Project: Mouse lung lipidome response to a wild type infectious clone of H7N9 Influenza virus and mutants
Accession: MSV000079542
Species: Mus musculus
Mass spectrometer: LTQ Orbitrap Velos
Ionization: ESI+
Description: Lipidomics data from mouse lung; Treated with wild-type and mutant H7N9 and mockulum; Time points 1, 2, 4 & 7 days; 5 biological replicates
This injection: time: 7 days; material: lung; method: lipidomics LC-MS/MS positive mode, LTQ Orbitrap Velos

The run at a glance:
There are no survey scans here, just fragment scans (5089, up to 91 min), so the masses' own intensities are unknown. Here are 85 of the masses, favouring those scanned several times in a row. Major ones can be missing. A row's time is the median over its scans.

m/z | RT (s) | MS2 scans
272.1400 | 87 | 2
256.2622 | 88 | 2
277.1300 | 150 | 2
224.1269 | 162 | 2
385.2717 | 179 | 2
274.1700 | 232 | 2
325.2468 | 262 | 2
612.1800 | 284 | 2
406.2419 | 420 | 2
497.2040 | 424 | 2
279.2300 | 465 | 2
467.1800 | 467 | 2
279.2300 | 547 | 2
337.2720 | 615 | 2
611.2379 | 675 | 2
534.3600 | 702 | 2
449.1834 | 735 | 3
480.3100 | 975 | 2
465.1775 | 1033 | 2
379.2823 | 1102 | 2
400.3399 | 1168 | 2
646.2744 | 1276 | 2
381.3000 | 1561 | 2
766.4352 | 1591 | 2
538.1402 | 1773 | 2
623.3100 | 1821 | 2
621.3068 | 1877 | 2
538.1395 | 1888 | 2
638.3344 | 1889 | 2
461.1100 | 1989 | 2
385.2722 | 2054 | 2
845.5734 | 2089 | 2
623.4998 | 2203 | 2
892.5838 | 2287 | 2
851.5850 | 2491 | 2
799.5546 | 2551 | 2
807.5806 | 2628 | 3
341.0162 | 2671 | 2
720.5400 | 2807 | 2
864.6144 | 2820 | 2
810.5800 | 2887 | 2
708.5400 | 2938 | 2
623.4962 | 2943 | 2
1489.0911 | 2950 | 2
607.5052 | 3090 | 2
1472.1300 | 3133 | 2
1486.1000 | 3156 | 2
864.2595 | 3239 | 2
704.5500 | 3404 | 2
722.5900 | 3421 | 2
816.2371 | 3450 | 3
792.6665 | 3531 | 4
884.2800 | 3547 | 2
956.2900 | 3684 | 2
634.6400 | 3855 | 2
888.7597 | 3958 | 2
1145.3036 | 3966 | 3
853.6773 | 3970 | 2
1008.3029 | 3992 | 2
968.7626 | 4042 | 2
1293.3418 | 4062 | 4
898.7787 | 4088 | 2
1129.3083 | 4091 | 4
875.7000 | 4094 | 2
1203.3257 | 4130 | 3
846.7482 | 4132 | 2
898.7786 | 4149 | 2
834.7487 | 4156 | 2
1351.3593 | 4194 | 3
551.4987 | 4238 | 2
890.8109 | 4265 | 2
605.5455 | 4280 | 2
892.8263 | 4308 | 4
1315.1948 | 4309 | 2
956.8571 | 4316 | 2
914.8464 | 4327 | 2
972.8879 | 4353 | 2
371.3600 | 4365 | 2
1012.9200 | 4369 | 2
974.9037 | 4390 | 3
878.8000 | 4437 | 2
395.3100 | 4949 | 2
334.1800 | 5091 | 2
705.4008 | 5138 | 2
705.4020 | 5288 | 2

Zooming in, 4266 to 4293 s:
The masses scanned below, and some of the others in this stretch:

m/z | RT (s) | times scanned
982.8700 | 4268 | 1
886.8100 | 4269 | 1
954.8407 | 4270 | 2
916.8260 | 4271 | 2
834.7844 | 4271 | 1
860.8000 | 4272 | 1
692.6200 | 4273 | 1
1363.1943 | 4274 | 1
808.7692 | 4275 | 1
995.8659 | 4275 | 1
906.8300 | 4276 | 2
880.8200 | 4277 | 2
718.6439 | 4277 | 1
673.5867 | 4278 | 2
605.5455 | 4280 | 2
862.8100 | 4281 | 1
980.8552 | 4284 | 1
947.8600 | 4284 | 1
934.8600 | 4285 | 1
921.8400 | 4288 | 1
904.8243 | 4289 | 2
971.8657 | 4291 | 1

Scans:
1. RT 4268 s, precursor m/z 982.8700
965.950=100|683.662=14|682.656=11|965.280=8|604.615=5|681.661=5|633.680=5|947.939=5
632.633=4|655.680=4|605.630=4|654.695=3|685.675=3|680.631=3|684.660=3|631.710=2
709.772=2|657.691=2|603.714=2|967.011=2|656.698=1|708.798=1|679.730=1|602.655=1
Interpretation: Tentative composition C63H116NO6+. A better scan would help confirm this. Much of the strong signal is not assigned to this ion.

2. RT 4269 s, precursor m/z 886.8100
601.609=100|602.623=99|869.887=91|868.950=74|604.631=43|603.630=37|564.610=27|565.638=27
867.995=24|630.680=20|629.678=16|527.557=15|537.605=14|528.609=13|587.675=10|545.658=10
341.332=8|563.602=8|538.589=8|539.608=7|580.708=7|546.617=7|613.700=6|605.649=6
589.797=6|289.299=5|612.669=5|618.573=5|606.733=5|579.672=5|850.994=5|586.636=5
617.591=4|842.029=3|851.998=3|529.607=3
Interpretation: Tentative composition C57H106NO5+. What was isolated is the M+2 isotope of that ion.

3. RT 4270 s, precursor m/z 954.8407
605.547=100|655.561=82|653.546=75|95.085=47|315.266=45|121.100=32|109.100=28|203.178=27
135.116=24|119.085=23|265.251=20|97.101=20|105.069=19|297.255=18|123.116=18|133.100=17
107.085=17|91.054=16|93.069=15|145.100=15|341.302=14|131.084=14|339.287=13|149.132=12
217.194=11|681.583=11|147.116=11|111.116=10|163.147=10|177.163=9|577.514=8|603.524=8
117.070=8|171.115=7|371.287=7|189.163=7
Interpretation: Lipid: TG 58:5 (C61H108O6, [M+NH4]+).
Peaks: 91.054: C7H7+ | 93.069: C7H9+ | 95.085: C7H11+ | 97.101: C7H13+ | 105.069: C8H9+ | 107.085: C8H11+ | 109.100: C8H13+ | 111.116: C8H15+ | 117.070: C9H9+ | 119.085: C9H11+ | 121.100: C9H13+ | 123.116: C9H15+ | 131.084: C10H11+ | 133.100: C10H13+ | 135.116: C10H15+ | 145.100: C11H13+ | 147.116: C11H15+ | 149.132: C11H17+ | 163.147: C12H19+ | 177.163: C13H21+ | 189.163: C14H21+ | 203.178: C15H23+ | 217.194: C16H25+ | 265.251: C18H33O+ | 297.255: C22H33+ | 315.266: C22H35O+ | 339.287: C21H39O3+ | 341.302: C21H41O3+ | 577.514: C37H69O4+ | 605.547: C39H73O4+ | 653.546: C43H73O4+ | 655.561: C43H75O4+

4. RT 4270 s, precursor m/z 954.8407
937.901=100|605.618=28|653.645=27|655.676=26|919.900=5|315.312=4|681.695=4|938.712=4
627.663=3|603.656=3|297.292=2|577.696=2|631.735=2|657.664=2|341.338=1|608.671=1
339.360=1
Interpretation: Tentative composition C61H112NO6+. Much of the strong signal is not assigned to this ion.

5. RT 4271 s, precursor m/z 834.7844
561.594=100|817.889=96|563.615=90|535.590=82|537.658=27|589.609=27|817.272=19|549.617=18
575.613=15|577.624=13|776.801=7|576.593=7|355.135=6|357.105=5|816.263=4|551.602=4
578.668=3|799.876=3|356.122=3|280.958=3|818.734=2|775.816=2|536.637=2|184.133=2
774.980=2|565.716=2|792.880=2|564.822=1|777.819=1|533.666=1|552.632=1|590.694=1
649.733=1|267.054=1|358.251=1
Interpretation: Tentative composition C53H104NO5+.

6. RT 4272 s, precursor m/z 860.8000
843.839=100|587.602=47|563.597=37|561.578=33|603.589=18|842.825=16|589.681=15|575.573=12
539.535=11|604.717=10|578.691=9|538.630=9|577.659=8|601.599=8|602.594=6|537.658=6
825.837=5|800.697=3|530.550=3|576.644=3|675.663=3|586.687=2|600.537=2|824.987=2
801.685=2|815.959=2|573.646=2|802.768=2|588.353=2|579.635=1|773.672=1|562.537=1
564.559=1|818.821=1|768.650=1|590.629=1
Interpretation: Tentative composition C55H106NO5+.

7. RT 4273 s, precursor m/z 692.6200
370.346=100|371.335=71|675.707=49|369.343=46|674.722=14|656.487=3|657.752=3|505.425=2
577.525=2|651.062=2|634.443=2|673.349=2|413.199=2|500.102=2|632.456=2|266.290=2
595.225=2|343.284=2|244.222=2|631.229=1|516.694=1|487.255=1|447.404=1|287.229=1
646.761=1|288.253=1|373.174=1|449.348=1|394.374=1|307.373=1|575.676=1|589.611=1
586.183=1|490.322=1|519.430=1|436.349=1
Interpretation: Tentative composition C47H80NO2+. What was isolated is the M+2 isotope of that ion.

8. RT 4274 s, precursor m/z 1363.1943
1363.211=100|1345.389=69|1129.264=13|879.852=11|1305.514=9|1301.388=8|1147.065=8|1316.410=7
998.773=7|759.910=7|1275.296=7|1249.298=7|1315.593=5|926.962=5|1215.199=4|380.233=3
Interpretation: Tentative composition C94H156NO4+. Another ion of the same compound would help confirm this.

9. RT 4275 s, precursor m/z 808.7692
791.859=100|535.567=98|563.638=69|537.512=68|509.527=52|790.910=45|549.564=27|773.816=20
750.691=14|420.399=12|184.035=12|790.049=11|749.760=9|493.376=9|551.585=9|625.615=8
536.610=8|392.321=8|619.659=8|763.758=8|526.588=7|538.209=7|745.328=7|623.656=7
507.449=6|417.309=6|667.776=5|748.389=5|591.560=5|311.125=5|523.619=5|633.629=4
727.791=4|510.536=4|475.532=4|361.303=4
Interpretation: Tentative composition C51H102NO5+.

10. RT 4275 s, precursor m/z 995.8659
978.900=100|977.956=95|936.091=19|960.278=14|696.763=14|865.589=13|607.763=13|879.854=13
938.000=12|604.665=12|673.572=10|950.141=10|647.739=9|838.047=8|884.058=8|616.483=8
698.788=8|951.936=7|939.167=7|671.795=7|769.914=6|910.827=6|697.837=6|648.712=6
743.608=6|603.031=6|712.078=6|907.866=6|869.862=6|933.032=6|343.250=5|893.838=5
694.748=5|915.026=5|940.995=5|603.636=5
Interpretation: Tentative composition C63H115N2O6+. Another ion of the same compound would help confirm this.

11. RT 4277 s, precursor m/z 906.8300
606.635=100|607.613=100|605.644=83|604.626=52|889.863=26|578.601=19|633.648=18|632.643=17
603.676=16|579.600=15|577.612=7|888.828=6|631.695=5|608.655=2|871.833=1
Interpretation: Tentative composition C57H110NO6+. What was isolated is the M+2 isotope of that ion.

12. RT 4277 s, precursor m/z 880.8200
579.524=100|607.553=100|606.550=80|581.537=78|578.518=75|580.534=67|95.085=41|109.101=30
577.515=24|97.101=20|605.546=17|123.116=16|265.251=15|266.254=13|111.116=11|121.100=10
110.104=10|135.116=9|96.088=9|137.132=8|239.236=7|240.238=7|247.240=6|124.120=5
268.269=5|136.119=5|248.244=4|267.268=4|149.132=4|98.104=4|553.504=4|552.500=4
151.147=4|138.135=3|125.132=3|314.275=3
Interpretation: Tentative composition C55H108NO6+. Likely class: Glycerolipids. What was isolated is the M+2 isotope of that ion.

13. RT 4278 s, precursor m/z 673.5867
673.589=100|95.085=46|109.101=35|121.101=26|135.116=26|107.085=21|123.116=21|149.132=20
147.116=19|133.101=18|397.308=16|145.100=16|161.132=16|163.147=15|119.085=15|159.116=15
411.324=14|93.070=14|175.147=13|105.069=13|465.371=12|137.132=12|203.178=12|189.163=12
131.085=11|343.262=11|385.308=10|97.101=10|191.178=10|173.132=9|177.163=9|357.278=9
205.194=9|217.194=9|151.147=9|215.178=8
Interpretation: Tentative composition C47H77O2+.
Peaks: 93.070: C7H9+ | 95.085: C7H11+ | 97.101: C7H13+ | 105.069: C8H9+ | 107.085: C8H11+ | 109.101: C8H13+ | 119.085: C9H11+ | 121.101: C9H13+ | 123.116: C9H15+ | 131.085: C10H11+ | 133.101: C10H13+ | 135.116: C10H15+ | 137.132: C10H17+ | 145.100: C11H13+ | 147.116: C11H15+ | 149.132: C11H17+ | 151.147: C11H19+ | 159.116: C12H15+ | 161.132: C12H17+ | 163.147: C12H19+ | 173.132: C13H17+ | 175.147: C13H19+ | 177.163: C13H21+ | 189.163: C14H21+ | 191.178: C14H23+ | 203.178: C15H23+ | 205.194: C15H25+ | 215.178: C16H23+ | 217.194: C16H25+ | 343.262: C23H35O2+ | 357.278: C24H37O2+ | 385.308: C26H41O2+ | 397.308: C27H41O2+ | 411.324: C28H43O2+ | 465.371: C32H49O2+ | 673.589: C47H77O2+ precursor

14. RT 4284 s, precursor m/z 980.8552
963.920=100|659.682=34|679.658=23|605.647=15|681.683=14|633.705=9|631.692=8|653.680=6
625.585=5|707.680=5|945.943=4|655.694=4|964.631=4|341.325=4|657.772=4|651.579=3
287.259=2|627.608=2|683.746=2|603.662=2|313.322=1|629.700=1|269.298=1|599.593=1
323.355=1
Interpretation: Ion formula C63H114NO6+; adduct and structure open. A better scan would help confirm this. Much of the strong signal is not assigned to this ion.

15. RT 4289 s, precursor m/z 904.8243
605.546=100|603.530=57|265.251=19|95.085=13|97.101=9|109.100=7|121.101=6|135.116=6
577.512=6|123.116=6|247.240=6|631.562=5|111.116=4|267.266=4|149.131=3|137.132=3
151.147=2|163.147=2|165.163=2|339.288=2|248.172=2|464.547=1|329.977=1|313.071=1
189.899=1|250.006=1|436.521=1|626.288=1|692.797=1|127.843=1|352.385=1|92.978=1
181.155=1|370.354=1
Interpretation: triacylglycerol; TG 54:2; C57H106O6; [M+NH4]+.
Peaks: 95.085: C7H11+ | 97.101: C7H13+ | 109.100: C8H13+ | 121.101: C9H13+ | 123.116: C9H15+ | 135.116: C10H15+ | 247.240: C18H31+ | 265.251: C18H33O+ | 603.530: C39H71O4+ | 605.546: C39H73O4+ | 631.562: C41H75O4+

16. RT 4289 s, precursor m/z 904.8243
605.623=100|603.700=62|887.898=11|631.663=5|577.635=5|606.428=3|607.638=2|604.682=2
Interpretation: Tentative composition C57H110NO6+.
Peaks: 605.623: C41H81O2+

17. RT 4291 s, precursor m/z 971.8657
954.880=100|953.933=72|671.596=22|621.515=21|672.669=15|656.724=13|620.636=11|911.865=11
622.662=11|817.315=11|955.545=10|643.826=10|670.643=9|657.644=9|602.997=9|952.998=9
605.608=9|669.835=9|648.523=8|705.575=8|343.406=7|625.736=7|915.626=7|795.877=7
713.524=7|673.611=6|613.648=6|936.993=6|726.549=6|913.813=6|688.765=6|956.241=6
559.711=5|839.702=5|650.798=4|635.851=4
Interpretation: Tentative composition C61H115N2O6+. Another ion of the same compound would help confirm this.

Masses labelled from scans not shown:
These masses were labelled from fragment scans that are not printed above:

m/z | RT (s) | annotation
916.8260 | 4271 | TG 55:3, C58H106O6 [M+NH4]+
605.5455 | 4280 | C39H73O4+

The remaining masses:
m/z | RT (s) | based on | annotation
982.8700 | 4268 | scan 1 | tentatively C63H116NO6+ (the spectrum may be mixed)
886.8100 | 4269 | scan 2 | perhaps an isotope peak of C57H106NO5+
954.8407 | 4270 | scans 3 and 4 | TG 58:5, C61H108O6 [M+NH4]+
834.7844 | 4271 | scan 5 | tentatively C53H104NO5+
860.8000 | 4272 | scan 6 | tentatively C55H106NO5+
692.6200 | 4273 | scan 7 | perhaps an isotope peak of C47H80NO2+
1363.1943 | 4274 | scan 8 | tentatively C94H156NO4+
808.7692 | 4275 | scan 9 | tentatively C51H102NO5+
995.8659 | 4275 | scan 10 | tentatively C63H115N2O6+
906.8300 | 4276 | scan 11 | perhaps an isotope peak of C57H110NO6+
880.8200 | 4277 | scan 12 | perhaps an isotope peak of C55H108NO6+
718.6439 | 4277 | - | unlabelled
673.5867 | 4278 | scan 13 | tentatively C47H77O2+
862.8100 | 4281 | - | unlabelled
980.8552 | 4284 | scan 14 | probably C63H114NO6+ (the spectrum may be mixed)
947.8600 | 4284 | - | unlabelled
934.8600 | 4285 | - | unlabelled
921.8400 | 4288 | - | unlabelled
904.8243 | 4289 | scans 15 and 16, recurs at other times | TG 54:2, C57H106O6 [M+NH4]+ (perhaps background, or a peak's tail)
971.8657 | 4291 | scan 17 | tentatively C61H115N2O6+